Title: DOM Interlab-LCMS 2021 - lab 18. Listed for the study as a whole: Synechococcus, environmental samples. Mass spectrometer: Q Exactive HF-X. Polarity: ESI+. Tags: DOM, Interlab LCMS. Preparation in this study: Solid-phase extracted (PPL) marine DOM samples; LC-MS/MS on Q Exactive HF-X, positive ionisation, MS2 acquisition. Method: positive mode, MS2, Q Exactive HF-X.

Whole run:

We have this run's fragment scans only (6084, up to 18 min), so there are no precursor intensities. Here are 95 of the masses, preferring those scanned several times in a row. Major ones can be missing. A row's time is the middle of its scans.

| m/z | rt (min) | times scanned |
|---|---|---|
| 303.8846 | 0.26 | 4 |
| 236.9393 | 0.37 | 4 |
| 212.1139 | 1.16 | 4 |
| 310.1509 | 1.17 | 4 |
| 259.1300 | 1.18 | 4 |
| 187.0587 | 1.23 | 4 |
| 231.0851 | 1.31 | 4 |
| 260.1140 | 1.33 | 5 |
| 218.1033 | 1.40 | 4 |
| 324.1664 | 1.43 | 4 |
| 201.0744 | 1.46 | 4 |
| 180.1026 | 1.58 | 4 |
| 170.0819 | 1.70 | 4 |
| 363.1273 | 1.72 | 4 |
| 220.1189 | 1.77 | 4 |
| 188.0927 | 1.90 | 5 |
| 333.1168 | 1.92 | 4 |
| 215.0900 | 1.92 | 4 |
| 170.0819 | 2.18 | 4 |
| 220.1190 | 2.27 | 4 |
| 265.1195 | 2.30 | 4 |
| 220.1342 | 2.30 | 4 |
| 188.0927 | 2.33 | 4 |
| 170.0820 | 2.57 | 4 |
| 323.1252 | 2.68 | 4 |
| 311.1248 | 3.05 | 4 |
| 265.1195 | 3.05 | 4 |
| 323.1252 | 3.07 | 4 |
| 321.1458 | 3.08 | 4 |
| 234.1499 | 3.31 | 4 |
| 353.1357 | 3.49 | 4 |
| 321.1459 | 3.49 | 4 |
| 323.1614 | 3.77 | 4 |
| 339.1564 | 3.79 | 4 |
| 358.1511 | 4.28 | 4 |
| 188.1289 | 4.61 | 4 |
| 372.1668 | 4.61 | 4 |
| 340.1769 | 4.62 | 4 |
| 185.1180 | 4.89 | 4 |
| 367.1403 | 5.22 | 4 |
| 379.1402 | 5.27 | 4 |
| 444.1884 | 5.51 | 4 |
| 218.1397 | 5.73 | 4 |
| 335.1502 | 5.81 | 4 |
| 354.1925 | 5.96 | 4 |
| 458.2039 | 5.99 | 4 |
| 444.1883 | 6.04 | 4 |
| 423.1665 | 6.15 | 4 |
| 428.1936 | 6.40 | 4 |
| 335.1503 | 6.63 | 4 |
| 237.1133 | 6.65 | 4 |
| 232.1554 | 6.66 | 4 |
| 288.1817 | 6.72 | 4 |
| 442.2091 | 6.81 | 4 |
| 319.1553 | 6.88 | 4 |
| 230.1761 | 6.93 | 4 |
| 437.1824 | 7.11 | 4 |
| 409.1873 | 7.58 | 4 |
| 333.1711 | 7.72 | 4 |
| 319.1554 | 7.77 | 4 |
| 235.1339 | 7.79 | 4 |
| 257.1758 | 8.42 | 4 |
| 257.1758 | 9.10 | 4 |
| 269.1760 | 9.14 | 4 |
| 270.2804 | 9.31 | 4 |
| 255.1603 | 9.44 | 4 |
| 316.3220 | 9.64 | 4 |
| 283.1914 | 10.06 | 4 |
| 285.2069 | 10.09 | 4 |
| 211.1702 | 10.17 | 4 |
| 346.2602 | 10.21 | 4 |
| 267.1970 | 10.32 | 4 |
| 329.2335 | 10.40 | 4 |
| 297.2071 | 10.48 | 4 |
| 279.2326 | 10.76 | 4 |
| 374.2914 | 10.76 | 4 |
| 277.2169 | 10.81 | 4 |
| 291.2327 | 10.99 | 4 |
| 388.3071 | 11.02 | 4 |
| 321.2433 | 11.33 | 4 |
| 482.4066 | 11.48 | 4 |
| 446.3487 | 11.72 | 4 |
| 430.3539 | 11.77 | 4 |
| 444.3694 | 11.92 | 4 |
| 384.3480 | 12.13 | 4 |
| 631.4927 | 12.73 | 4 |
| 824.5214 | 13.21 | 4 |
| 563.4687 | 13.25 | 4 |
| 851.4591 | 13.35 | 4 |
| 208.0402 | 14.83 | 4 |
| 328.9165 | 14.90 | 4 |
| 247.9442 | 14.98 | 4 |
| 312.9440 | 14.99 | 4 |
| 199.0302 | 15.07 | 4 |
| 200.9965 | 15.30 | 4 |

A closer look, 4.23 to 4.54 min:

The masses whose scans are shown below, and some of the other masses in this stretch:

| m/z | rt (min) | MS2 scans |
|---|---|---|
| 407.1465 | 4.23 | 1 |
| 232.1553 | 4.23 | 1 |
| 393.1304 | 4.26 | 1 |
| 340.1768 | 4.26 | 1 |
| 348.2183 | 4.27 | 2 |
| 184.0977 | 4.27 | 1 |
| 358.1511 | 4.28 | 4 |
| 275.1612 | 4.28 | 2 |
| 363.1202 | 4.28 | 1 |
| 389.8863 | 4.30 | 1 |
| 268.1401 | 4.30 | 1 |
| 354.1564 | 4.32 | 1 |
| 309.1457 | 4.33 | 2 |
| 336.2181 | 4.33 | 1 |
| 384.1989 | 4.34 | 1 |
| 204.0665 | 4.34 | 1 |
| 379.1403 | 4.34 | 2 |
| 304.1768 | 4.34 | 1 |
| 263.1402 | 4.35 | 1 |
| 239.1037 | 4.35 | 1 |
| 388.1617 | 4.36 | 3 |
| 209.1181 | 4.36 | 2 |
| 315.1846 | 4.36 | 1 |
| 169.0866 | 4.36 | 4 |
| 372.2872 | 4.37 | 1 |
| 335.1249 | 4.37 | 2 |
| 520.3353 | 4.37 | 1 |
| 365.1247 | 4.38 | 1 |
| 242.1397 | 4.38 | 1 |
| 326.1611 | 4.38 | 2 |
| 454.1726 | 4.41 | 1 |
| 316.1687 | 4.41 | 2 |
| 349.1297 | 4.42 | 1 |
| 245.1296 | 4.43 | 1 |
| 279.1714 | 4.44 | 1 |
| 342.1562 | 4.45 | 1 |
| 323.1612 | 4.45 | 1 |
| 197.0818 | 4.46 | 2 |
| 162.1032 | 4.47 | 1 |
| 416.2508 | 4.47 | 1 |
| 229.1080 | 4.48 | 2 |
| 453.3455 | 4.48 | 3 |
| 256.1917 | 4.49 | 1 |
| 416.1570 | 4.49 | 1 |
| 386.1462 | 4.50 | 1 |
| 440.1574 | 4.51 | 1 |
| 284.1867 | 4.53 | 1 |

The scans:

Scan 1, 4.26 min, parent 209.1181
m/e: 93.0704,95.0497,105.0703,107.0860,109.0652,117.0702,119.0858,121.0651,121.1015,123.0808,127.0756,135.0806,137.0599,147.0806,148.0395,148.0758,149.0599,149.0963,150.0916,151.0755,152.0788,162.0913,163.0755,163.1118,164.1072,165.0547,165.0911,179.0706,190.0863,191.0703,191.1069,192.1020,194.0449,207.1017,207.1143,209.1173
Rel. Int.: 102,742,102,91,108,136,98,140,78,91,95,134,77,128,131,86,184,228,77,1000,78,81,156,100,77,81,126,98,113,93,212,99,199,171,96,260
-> Ion formula C12H17O3+; adduct and structure open.
Peaks: 209.1173 C12H17O3+ (precursor) | 191.1069 C12H15O2+ (loss of H2O) | 179.0706 C10H11O3+ (loss of C2H6) | 165.0911 C10H13O2+ (loss of C2H4O) | 165.0547 C9H9O3+ (loss of C3H8) | 163.1118 C11H15O+ (loss of CH2O2) | 163.0755 C10H11O2+ (loss of C2H6O) | 151.0755 C9H11O2+ (loss of C3H6O) | 149.0963 C10H13O+ (loss of C2H4O2) | 149.0599 C9H9O2+ (loss of C3H8O) | 147.0806 C10H11O+ (loss of C2H6O2) | 137.0599 C8H9O2+ (loss of C4H8O) | 135.0806 C9H11O+ (loss of C3H6O2) | 127.0756 C7H11O2+ (loss of C5H6O) | 123.0808 C8H11O+ (loss of C4H6O2) | 121.1015 C9H13+ (loss of C3H4O3) | 121.0651 C8H9O+ (loss of C4H8O2) | 119.0858 C9H11+ (loss of C3H6O3) | 117.0702 C9H9+ (loss of C3H8O3) | 109.0652 C7H9O+ (loss of C5H8O2) | 107.0860 C8H11+ (loss of C4H6O3) | 105.0703 C8H9+ (loss of C4H8O3) | 95.0497 C6H7O+ (loss of C6H10O2) | 93.0704 C7H9+ (loss of C5H8O3)

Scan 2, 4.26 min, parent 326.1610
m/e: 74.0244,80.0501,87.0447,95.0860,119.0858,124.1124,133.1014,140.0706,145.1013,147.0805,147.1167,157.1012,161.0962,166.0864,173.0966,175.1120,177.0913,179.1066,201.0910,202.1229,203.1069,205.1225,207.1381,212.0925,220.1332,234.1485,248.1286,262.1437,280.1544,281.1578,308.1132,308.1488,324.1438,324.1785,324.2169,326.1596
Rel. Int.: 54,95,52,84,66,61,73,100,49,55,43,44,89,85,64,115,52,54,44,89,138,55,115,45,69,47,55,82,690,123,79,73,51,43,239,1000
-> Likely formula C16H23NO6 ([M+H]+, ion C16H24NO6+). Class: Carboxylic acids and derivatives.
Peaks: 326.1596 C16H24NO6+ (precursor) | 308.1488 C16H22NO5+ (loss of H2O) | 280.1544 C15H22NO4+ (loss of CH2O2) | 262.1437 C15H20NO3+ (loss of CH2O2 + H2O) | 248.1286 C14H18NO3+ (loss of C2H6O3) | 234.1485 C14H20NO2+ (loss of C2H4O4) | 220.1332 C13H18NO2+ (loss of C3H6O4) | 212.0925 C10H14NO4+ (loss of C6H10O2) | 207.1381 C13H19O2+ (loss of C3H5NO4) | 205.1225 C13H17O2+ (loss of C3H7NO4) | 203.1069 C13H15O2+ (loss of C3H9NO4) | 202.1229 C13H16NO+ (loss of C3H8O5) | 201.0910 C13H13O2+ | 179.1066 C11H15O2+ (loss of C5H9NO4) | 177.0913 C11H13O2+ (loss of C5H11NO4) | 175.1120 C12H15O+ (loss of C4H9NO5) | 173.0966 C12H13O+ (loss of C4H11NO5) | 166.0864 C9H12NO2+ (loss of C7H12O4) | 161.0962 C11H13O+ (loss of C5H11NO5) | 157.1012 C12H13+ (loss of C4H11NO6) | 147.1167 C11H15+ (loss of C5H9NO6) | 147.0805 C10H11O+ (loss of C6H13NO5) | 145.1013 C11H13+ (loss of C5H11NO6) | 140.0706 C7H10NO2+ (loss of C9H14O4) | 133.1014 C10H13+ (loss of C6H11NO6) | 124.1124 C8H14N+ | 119.0858 C9H11+ | 95.0860 C7H11+ | 87.0447 C4H7O2+ | 80.0501 C5H6N+ | 74.0244 C2H4NO2+

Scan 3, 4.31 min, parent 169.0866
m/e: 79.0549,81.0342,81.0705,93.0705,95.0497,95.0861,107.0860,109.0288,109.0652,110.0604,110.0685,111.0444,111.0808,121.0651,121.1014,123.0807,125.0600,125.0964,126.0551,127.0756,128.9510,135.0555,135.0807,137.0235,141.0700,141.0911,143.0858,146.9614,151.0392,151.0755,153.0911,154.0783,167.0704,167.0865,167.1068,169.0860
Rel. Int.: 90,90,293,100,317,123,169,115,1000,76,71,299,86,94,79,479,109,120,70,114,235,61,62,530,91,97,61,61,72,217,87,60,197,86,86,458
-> Likely formula C9H12O3 ([M+H]+, ion C9H13O3+).
Peaks: 169.0860 C9H13O3+ (precursor) | 151.0755 C9H11O2+ (loss of H2O) | 141.0911 C8H13O2+ (loss of CO) | 127.0756 C7H11O2+ (loss of C2H2O) | 125.0964 C8H13O+ (loss of CO2) | 125.0600 C7H9O2+ (loss of C2H4O) | 123.0807 C8H11O+ (loss of CH2O2) | 121.0651 C8H9O+ (loss of CH4O2) | 111.0808 C7H11O+ (loss of C2H2O2) | 111.0444 C6H7O2+ (loss of C3H6O) | 109.0652 C7H9O+ (loss of C2H4O2) | 109.0288 C6H5O2+ (loss of C3H8O) | 107.0860 C8H11+ (loss of CH2O3) | 95.0861 C7H11+ (loss of C2H2O3) | 95.0497 C6H7O+ (loss of C3H6O2) | 93.0705 C7H9+ (loss of C2H4O3) | 81.0705 C6H9+ (loss of C3H4O3) | 81.0342 C5H5O+ (loss of C4H8O2) | 79.0549 C6H7+ (loss of C3H6O3)

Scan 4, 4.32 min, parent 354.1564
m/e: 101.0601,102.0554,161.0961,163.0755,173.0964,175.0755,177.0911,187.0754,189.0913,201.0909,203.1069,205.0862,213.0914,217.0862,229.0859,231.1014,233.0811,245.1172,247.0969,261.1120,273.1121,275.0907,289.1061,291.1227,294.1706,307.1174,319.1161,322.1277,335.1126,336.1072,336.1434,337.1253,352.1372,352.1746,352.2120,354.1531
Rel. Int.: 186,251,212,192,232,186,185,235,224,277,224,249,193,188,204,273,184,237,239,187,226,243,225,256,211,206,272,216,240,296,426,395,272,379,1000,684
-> Best ion formula, uncertain: C17H24NO7+.
Peaks: 354.1531 C17H24NO7+ (precursor) | 307.1174 C16H19O6+ (loss of CH5NO) | 291.1227 C16H19O5+ (loss of CH5NO2) | 273.1121 C16H17O4+ | 261.1120 C15H17O4+ (loss of C2H7NO3) | 247.0969 C14H15O4+ (loss of C3H9NO3) | 245.1172 C15H17O3+ (loss of C2H7NO4) | 233.0811 C13H13O4+ (loss of C4H11NO3) | 231.1014 C14H15O3+ (loss of C3H9NO4) | 229.0859 C14H13O3+ | 217.0862 C13H13O3+ (loss of C4H11NO4) | 213.0914 C14H13O2+ | 205.0862 C12H13O3+ (loss of C5H11NO4) | 203.1069 C13H15O2+ (loss of C4H9NO5) | 201.0909 C13H13O2+ (loss of C4H11NO5) | 189.0913 C12H13O2+ (loss of C5H11NO5) | 187.0754 C12H11O2+ (loss of C5H13NO5) | 177.0911 C11H13O2+ (loss of C6H11NO5) | 175.0755 C11H11O2+ (loss of C6H13NO5) | 173.0964 C12H13O+ (loss of C5H11NO6) | 163.0755 C10H11O2+ (loss of C7H13NO5) | 161.0961 C11H13O+ (loss of C6H11NO6) | 101.0601 C5H9O2+

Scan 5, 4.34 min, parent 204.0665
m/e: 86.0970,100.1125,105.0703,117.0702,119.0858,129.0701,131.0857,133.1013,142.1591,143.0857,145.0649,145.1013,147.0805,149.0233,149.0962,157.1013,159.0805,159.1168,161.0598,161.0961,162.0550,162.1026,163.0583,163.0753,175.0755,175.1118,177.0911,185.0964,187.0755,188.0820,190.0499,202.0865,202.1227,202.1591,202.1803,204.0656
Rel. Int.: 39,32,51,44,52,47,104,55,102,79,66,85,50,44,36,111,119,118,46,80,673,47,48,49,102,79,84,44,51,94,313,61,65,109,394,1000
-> Likely formula C11H9NO3 ([M+H]+, ion C11H10NO3+).

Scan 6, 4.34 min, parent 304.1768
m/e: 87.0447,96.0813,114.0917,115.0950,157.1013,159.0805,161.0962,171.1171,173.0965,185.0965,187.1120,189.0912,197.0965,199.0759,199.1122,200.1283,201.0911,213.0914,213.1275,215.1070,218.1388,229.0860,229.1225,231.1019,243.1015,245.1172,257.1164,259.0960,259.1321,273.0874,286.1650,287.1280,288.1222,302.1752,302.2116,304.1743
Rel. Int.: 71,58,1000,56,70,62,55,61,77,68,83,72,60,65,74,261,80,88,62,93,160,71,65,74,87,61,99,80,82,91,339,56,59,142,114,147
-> Best ion formula, uncertain: C14H26NO6+.
Peaks: 304.1743 C14H26NO6+ (precursor) | 286.1650 C14H24NO5+ (loss of H2O) | 218.1388 C10H20NO4+ (loss of C4H6O2) | 215.1070 C14H15O2+ | 201.0911 C13H13O2+ | 200.1283 C10H18NO3+ (loss of C4H8O3) | 189.0912 C12H13O2+ | 187.1120 C13H15O+ | 185.0965 C13H13O+ | 173.0965 C12H13O+ | 171.1171 C13H15+ | 161.0962 C11H13O+ | 159.0805 C11H11O+ | 157.1013 C12H13+ | 114.0917 C6H12NO+ (loss of C8H14O5) | 96.0813 C6H10N+ | 87.0447 C4H7O2+

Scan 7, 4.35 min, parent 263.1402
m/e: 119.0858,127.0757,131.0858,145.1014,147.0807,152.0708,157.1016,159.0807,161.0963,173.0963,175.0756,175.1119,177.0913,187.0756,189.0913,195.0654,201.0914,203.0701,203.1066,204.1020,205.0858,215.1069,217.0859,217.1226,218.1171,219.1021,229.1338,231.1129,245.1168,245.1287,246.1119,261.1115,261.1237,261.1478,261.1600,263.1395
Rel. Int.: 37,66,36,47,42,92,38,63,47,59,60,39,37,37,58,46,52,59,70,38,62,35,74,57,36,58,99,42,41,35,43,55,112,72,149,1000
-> Best ion formula, uncertain: C14H19N2O3+. This ion alone may not settle the call.
Peaks: 263.1395 C14H19N2O3+ (precursor) | 245.1287 C14H17N2O2+ (loss of H2O) | 231.1129 C13H15N2O2+ (loss of CH4O) | 219.1021 C13H15O3+ (loss of CH4N2) | 218.1171 C13H16NO2+ (loss of CH3NO) | 217.0859 C13H13O3+ (loss of CH6N2) | 205.0858 C12H13O3+ (loss of C2H6N2) | 204.1020 C12H14NO2+ (loss of C2H5NO) | 203.1066 C13H15O2+ (loss of CH4N2O) | 203.0701 C12H11O3+ (loss of C2H8N2) | 201.0914 C13H13O2+ (loss of CH6N2O) | 189.0913 C12H13O2+ (loss of C2H6N2O) | 187.0756 C12H11O2+ (loss of C2H8N2O) | 177.0913 C11H13O2+ (loss of C3H6N2O) | 175.1119 C12H15O+ (loss of C2H4N2O2) | 175.0756 C11H11O2+ (loss of C3H8N2O) | 173.0963 C12H13O+ (loss of C2H6N2O2) | 161.0963 C11H13O+ (loss of C3H6N2O2) | 159.0807 C11H11O+ (loss of C3H8N2O2) | 157.1016 C12H13+ (loss of C2H6N2O3) | 152.0708 C8H10NO2+ (loss of C6H9NO) | 147.0807 C10H11O+ (loss of C4H8N2O2) | 145.1014 C11H13+ (loss of C3H6N2O3) | 131.0858 C10H11+ (loss of C4H8N2O3) | 127.0757 C7H11O2+ (loss of C7H8N2O) | 119.0858 C9H11+ (loss of C5H8N2O3)

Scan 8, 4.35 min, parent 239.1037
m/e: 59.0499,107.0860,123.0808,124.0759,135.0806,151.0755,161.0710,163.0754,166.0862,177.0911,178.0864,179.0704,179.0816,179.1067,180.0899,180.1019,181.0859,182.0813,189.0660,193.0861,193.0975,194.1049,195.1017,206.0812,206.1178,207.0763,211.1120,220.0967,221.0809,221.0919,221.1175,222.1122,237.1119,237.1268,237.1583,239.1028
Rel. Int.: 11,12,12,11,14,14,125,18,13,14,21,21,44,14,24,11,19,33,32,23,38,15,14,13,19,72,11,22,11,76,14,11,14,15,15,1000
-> Ion formula C11H15N2O4+; adduct and structure open.
Peaks: 239.1028 C11H15N2O4+ (precursor) | 221.0919 C11H13N2O3+ (loss of H2O) | 207.0763 C10H11N2O3+ (loss of CH4O) | 194.1049 C10H14N2O2+• | 193.0975 C10H13N2O2+ (loss of CH2O2) | 189.0660 C10H9N2O2+ | 182.0813 C9H12NO3+ (loss of C2H3NO) | 181.0859 C10H13O3+ (loss of CH2N2O) | 180.1019 C10H14NO2+ (loss of CHNO2) | 180.0899 C9H12N2O2+• | 179.0816 C9H11N2O2+ (loss of C2H4O2) | 179.0704 C10H11O3+ (loss of CH4N2O) | 178.0864 C10H12NO2+ (loss of CH3NO2) | 166.0862 C9H12NO2+ (loss of C2H3NO2) | 161.0710 C9H9N2O+ (loss of C2H6O3) | 151.0755 C9H11O2+ (loss of C2H4N2O2) | 135.0806 C9H11O+ (loss of C2H4N2O3) | 124.0759 C7H10NO+ (loss of C4H5NO3) | 123.0808 C8H11O+ (loss of C3H4N2O3) | 107.0860 C8H11+ (loss of C3H4N2O4) | 59.0499 C3H7O+ (loss of C8H8N2O3)

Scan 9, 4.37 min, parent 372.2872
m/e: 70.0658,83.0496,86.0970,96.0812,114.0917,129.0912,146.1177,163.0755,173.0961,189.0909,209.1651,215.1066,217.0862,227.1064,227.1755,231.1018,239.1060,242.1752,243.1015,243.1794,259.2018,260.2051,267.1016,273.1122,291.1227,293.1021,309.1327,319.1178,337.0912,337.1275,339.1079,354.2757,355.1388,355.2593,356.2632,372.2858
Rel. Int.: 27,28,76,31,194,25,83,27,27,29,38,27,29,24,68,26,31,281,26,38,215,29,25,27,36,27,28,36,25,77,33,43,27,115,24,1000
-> Likely formula C19H37N3O4 ([M+H]+, ion C19H38N3O4+).
Candidates for C19H37N3O4 [M+H]+, with the chance of each: COC(=O)CCCCCNC(=O)CCCCCNC(=O)CCCCCN (in silico): 0.17 | not listed: 0.83
Peaks: 372.2858 C19H38N3O4+ (precursor) | 355.2593 C19H35N2O4+ (loss of NH3) | 354.2757 C19H36N3O3+ (loss of H2O) | 259.2018 C13H27N2O3+ (loss of C6H11NO) | 242.1752 C13H24NO3+ (loss of C6H14N2O) | 227.1755 C12H23N2O2+ (loss of C7H15NO2) | 209.1651 C12H21N2O+ (loss of C7H17NO3) | 189.0909 C12H13O2+ | 173.0961 C12H13O+ | 163.0755 C10H11O2+ | 146.1177 C7H16NO2+ | 129.0912 C7H13O2+ | 114.0917 C6H12NO+ | 96.0812 C6H10N+ | 86.0970 C5H12N+ | 83.0496 C5H7O+ | 70.0658 C4H8N+

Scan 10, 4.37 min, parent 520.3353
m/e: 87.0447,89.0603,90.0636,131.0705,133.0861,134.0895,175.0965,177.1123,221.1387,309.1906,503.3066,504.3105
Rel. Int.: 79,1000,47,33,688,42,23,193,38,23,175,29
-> Level 2: undecaethylene glycol | C22H46O12 | [M+NH4]+ | OCCOCCOCCOCCOCCOCCOCCOCCOCCOCCOCCO.
Peaks: 503.3066 C22H47O12+ (loss of NH3) | 221.1387 C10H21O5+ (*CCOCCOCCOCCOCCO) | 177.1123 C8H17O4+ (*CCOCCOCCOCCO) | 175.0965 C8H15O4+ | 133.0861 C6H13O3+ (*CCOCCOCCO) | 131.0705 C6H11O3+ | 89.0603 C4H9O2+ (*CCOCCO) | 87.0447 C4H7O2+

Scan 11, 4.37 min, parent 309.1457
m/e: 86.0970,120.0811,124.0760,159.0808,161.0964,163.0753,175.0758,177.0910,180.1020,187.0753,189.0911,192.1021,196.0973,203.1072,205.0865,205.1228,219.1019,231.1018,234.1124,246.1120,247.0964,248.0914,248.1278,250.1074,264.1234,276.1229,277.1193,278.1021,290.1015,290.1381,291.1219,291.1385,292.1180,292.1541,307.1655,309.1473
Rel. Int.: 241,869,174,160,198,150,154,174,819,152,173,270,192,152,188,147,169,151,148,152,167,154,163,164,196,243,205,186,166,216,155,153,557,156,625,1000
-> Likely formula C15H20N2O5 ([M+H]+, ion C15H21N2O5+).
Peaks: 309.1473 C15H21N2O5+ (precursor) | 292.1180 C15H18NO5+ (loss of NH3) | 278.1021 C14H16NO5+ (loss of CH5N) | 277.1193 C14H17N2O4+ (loss of CH4O) | 264.1234 C14H18NO4+ (loss of CH3NO) | 250.1074 C13H16NO4+ (loss of C2H5NO) | 248.1278 C14H18NO3+ (loss of CH3NO2) | 248.0914 C13H14NO4+ (loss of C2H7NO) | 247.0964 C14H15O4+ (loss of CH6N2O) | 246.1120 C14H16NO3+ (loss of CH5NO2) | 234.1124 C13H16NO3+ (loss of C2H5NO2) | 231.1018 C14H15O3+ (loss of CH6N2O2) | 219.1019 C13H15O3+ (loss of C2H6N2O2) | 205.1228 C13H17O2+ (loss of C2H4N2O3) | 205.0865 C12H13O3+ (loss of C3H8N2O2) | 203.1072 C13H15O2+ (loss of C2H6N2O3) | 196.0973 C10H14NO3+ (loss of C5H7NO2) | 192.1021 C11H14NO2+ (loss of C4H7NO3) | 189.0911 C12H13O2+ (loss of C3H8N2O3) | 187.0753 C12H11O2+ (loss of C3H10N2O3) | 180.1020 C10H14NO2+ (loss of C5H7NO3) | 177.0910 C11H13O2+ (loss of C4H8N2O3) | 175.0758 C11H11O2+ (loss of C4H10N2O3) | 163.0753 C10H11O2+ (loss of C5H10N2O3) | 161.0964 C11H13O+ (loss of C4H8N2O4) | 159.0808 C11H11O+ (loss of C4H10N2O4) | 124.0760 C7H10NO+ (loss of C8H11NO4) | 120.0811 C8H10N+ (loss of C7H11NO5) | 86.0970 C5H12N+

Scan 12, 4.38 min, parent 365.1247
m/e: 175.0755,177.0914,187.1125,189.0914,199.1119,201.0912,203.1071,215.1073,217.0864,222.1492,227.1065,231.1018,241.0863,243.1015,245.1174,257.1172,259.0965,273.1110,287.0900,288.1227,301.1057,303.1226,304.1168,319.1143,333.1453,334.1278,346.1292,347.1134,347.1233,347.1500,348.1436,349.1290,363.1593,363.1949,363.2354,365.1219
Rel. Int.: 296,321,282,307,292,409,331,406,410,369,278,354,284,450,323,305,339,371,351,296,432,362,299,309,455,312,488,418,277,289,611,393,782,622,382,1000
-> Likely formula C18H20O8 ([M+H]+, ion C18H21O8+).

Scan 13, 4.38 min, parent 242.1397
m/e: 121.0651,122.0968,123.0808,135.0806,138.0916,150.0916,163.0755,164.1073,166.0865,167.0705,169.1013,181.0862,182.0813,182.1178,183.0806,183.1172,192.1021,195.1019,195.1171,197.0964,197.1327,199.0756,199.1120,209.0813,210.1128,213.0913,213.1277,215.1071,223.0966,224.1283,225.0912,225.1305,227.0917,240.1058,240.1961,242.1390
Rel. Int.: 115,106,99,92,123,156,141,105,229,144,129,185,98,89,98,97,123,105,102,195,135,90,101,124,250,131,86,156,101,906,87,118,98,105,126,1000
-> Ion formula C12H20NO4+; adduct and structure open.
Peaks: 242.1390 C12H20NO4+ (precursor) | 224.1283 C12H18NO3+ (loss of H2O) | 210.1128 C11H16NO3+ (loss of CH4O) | 195.1019 C11H15O3+ (loss of CH5NO) | 192.1021 C11H14NO2+ | 182.1178 C10H16NO2+ (loss of C2H4O2) | 182.0813 C9H12NO3+ (loss of C3H8O) | 181.0862 C10H13O3+ (loss of C2H7NO) | 167.0705 C9H11O3+ (loss of C3H9NO) | 166.0865 C9H12NO2+ (loss of C3H8O2) | 164.1073 C10H14NO+ (loss of C2H6O3) | 163.0755 C10H11O2+ | 150.0916 C9H12NO+ (loss of C3H8O3) | 138.0916 C8H12NO+ (loss of C4H8O3) | 135.0806 C9H11O+ (loss of C3H9NO3) | 123.0808 C8H11O+ (loss of C4H9NO3) | 122.0968 C8H12N+ (loss of C4H8O4) | 121.0651 C8H9O+ (loss of C4H11NO3)

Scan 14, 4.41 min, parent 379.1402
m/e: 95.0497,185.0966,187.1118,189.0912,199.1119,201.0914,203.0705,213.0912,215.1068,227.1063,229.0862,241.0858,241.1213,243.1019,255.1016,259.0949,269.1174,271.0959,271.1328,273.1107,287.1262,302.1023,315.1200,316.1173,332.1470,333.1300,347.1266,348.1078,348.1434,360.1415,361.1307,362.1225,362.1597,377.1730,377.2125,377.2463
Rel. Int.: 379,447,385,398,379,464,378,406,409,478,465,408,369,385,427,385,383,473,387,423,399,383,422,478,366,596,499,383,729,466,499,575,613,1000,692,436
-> Likely formula C19H22O8 ([M+H]+, ion C19H23O8+).

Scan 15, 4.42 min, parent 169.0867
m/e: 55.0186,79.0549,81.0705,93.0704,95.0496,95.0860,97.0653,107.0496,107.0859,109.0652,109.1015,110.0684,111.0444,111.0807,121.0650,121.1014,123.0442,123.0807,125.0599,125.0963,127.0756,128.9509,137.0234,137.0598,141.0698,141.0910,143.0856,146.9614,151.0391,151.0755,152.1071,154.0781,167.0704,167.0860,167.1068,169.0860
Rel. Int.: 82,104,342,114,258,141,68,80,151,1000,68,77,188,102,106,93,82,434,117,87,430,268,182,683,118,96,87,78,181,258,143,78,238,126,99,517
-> Ion formula C9H13O3+; adduct and structure open.
Peaks: 169.0860 C9H13O3+ (precursor) | 151.0755 C9H11O2+ (loss of H2O) | 141.0910 C8H13O2+ (loss of CO) | 137.0598 C8H9O2+ (loss of CH4O) | 127.0756 C7H11O2+ (loss of C2H2O) | 125.0963 C8H13O+ (loss of CO2) | 125.0599 C7H9O2+ (loss of C2H4O) | 123.0807 C8H11O+ (loss of CH2O2) | 123.0442 C7H7O2+ (loss of C2H6O) | 121.0650 C8H9O+ (loss of CH4O2) | 111.0807 C7H11O+ (loss of C2H2O2) | 111.0444 C6H7O2+ (loss of C3H6O) | 109.0652 C7H9O+ (loss of C2H4O2) | 107.0859 C8H11+ (loss of CH2O3) | 107.0496 C7H7O+ (loss of C2H6O2) | 97.0653 C6H9O+ (loss of C3H4O2) | 95.0860 C7H11+ (loss of C2H2O3) | 95.0496 C6H7O+ (loss of C3H6O2) | 93.0704 C7H9+ (loss of C2H4O3) | 81.0705 C6H9+ (loss of C3H4O3) | 79.0549 C6H7+ (loss of C3H6O3) | 55.0186 C3H3O+ (loss of C6H10O2)

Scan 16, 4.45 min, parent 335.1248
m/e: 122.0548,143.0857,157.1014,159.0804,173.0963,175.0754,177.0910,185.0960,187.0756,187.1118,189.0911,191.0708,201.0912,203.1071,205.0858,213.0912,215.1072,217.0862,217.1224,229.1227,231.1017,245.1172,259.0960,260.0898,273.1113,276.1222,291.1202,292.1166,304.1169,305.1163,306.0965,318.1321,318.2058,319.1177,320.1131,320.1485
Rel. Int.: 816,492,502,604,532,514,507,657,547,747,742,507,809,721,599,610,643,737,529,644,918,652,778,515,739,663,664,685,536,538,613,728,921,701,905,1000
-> Probably not a sample metabolite as such: calcium adduct ion, CaC10H26NO7Na+.

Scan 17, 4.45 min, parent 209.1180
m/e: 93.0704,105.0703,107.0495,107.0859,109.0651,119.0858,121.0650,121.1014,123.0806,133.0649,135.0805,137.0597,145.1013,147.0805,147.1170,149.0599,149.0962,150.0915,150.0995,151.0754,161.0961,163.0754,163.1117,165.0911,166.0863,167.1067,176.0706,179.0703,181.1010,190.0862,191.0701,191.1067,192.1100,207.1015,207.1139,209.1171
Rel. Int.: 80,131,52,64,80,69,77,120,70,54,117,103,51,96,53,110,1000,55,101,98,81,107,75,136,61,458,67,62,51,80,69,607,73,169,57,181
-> Ion formula C12H17O3+; adduct and structure open.
Peaks: 209.1171 C12H17O3+ (precursor) | 191.1067 C12H15O2+ (loss of H2O) | 179.0703 C10H11O3+ (loss of C2H6) | 167.1067 C10H15O2+ (loss of C2H2O) | 165.0911 C10H13O2+ (loss of C2H4O) | 163.1117 C11H15O+ (loss of CH2O2) | 163.0754 C10H11O2+ (loss of C2H6O) | 161.0961 C11H13O+ (loss of CH4O2) | 151.0754 C9H11O2+ (loss of C3H6O) | 149.0962 C10H13O+ (loss of C2H4O2) | 149.0599 C9H9O2+ (loss of C3H8O) | 147.1170 C11H15+ (loss of CH2O3) | 147.0805 C10H11O+ (loss of C2H6O2) | 145.1013 C11H13+ (loss of CH2O2 + H2O) | 137.0597 C8H9O2+ (loss of C4H8O) | 135.0805 C9H11O+ (loss of C3H6O2) | 133.0649 C9H9O+ (loss of C3H8O2) | 123.0806 C8H11O+ (loss of C4H6O2) | 121.1014 C9H13+ (loss of C3H4O3) | 121.0650 C8H9O+ (loss of C4H8O2) | 119.0858 C9H11+ (loss of C3H6O3) | 109.0651 C7H9O+ (loss of C5H8O2) | 107.0859 C8H11+ (loss of C4H6O3) | 107.0495 C7H7O+ (loss of C5H10O2) | 105.0703 C8H9+ (loss of C4H8O3) | 93.0704 C7H9+ (loss of C5H8O3)

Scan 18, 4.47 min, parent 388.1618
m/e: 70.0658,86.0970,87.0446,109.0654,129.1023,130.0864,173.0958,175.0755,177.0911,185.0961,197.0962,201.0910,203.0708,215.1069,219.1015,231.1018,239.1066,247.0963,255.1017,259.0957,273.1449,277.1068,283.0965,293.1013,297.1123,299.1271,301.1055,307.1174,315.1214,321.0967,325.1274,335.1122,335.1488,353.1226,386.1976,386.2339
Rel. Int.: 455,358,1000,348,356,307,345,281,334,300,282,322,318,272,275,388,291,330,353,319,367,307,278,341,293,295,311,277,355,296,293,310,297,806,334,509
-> Best ion formula, uncertain: C17H26NO9+. This scan alone may not settle the call.
Peaks: 353.1226 C17H21O8+ (loss of H2O + NH3) | 335.1122 C17H19O7+ (loss of 2 H2O + NH3) | 321.0967 C16H17O7+ | 307.1174 C16H19O6+ | 277.1068 C15H17O5+ | 255.1017 C16H15O3+ | 247.0963 C14H15O4+ | 239.1066 C16H15O2+ | 231.1018 C14H15O3+ | 219.1015 C13H15O3+ (loss of C4H11NO6) | 215.1069 C14H15O2+ | 203.0708 C12H11O3+ | 201.0910 C13H13O2+ | 197.0962 C14H13O+ | 185.0961 C13H13O+ | 177.0911 C11H13O2+ | 175.0755 C11H11O2+ | 173.0958 C12H13O+ | 109.0654 C7H9O+ | 87.0446 C4H7O2+

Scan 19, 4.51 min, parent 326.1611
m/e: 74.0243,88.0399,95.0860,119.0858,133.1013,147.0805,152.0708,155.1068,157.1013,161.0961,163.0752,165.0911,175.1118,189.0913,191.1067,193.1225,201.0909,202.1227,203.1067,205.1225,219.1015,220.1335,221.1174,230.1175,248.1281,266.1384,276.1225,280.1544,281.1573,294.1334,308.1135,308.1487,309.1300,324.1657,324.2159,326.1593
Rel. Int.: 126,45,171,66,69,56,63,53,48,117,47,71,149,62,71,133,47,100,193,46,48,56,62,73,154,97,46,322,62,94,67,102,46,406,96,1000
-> Likely formula C16H23NO6 ([M+H]+, ion C16H24NO6+). Class: Carboxylic acids and derivatives.
Peaks: 326.1593 C16H24NO6+ (precursor) | 308.1487 C16H22NO5+ (loss of H2O) | 294.1334 C15H20NO5+ (loss of CH4O) | 280.1544 C15H22NO4+ (loss of CH2O2) | 276.1225 C15H18NO4+ | 266.1384 C14H20NO4+ (loss of C2H4O2) | 248.1281 C14H18NO3+ (loss of C2H6O3) | 230.1175 C14H16NO2+ | 221.1174 C13H17O3+ (loss of C3H7NO3) | 220.1335 C13H18NO2+ (loss of C3H6O4) | 219.1015 C13H15O3+ (loss of C3H9NO3) | 205.1225 C13H17O2+ (loss of C3H7NO4) | 203.1067 C13H15O2+ (loss of C3H9NO4) | 202.1227 C13H16NO+ (loss of C3H8O5) | 201.0909 C13H13O2+ | 193.1225 C12H17O2+ (loss of C4H7NO4) | 191.1067 C12H15O2+ (loss of C4H9NO4) | 189.0913 C12H13O2+ (loss of C4H11NO4) | 175.1118 C12H15O+ (loss of C4H9NO5) | 165.0911 C10H13O2+ (loss of C6H11NO4) | 163.0752 C10H11O2+ (loss of C6H13NO4) | 161.0961 C11H13O+ (loss of C5H11NO5) | 157.1013 C12H13+ (loss of C4H11NO6) | 155.1068 C9H15O2+ (loss of C7H9NO4) | 152.0708 C8H10NO2+ (loss of C8H14O4) | 147.0805 C10H11O+ (loss of C6H13NO5) | 133.1013 C10H13+ (loss of C6H11NO6) | 119.0858 C9H11+ | 95.0860 C7H11+ | 88.0399 C3H6NO2+ | 74.0243 C2H4NO2+

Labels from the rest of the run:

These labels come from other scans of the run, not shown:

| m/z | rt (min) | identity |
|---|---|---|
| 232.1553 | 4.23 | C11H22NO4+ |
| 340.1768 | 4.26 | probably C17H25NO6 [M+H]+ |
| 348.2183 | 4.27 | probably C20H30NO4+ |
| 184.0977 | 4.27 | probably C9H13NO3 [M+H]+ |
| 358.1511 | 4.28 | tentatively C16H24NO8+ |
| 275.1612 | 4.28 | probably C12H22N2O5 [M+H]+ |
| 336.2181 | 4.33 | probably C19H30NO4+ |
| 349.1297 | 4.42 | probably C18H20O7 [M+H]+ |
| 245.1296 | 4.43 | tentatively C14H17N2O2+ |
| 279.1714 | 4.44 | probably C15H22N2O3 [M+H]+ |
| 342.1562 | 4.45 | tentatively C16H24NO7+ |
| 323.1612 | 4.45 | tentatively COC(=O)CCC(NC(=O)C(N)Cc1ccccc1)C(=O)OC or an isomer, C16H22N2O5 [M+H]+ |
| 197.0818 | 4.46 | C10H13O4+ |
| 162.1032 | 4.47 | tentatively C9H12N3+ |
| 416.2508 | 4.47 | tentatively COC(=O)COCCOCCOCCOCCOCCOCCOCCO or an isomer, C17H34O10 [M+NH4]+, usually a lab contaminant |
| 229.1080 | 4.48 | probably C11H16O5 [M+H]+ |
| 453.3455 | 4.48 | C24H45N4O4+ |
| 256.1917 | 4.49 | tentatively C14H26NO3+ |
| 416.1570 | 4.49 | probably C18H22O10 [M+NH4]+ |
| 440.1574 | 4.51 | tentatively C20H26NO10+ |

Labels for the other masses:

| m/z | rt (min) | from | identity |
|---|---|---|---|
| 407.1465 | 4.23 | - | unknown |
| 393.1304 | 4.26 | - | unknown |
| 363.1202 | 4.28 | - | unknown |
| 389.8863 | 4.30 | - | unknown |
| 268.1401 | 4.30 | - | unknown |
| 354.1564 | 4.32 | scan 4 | tentatively C17H24NO7+ |
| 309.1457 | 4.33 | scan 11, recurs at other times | probably C15H20N2O5 [M+H]+ (perhaps background, or a peak's tail) |
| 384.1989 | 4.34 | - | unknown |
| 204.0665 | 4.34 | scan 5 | probably C11H9NO3 [M+H]+ |
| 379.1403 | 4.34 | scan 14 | probably C19H22O8 [M+H]+ |
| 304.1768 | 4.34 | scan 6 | tentatively C14H26NO6+ |
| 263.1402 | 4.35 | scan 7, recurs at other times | tentatively C14H19N2O3+ (perhaps background, or a peak's tail) |
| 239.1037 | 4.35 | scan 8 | C11H15N2O4+ |
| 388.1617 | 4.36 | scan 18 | tentatively C17H26NO9+ |
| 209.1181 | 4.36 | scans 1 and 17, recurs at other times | C12H17O3+ (perhaps background, or a peak's tail) |
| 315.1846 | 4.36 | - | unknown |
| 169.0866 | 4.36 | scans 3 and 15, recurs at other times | probably C9H12O3 [M+H]+ (perhaps background, or a peak's tail) |
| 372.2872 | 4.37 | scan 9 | probably C19H37N3O4 [M+H]+ |
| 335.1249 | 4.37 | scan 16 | probably a calcium adduct ion |
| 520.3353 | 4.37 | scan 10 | putatively undecaethylene glycol, C22H46O12 [M+NH4]+, usually a lab contaminant |
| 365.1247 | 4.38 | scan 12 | probably C18H20O8 [M+H]+ |
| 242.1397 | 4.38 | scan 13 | C12H20NO4+ |
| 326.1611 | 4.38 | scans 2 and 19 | probably C16H23NO6 [M+H]+ |
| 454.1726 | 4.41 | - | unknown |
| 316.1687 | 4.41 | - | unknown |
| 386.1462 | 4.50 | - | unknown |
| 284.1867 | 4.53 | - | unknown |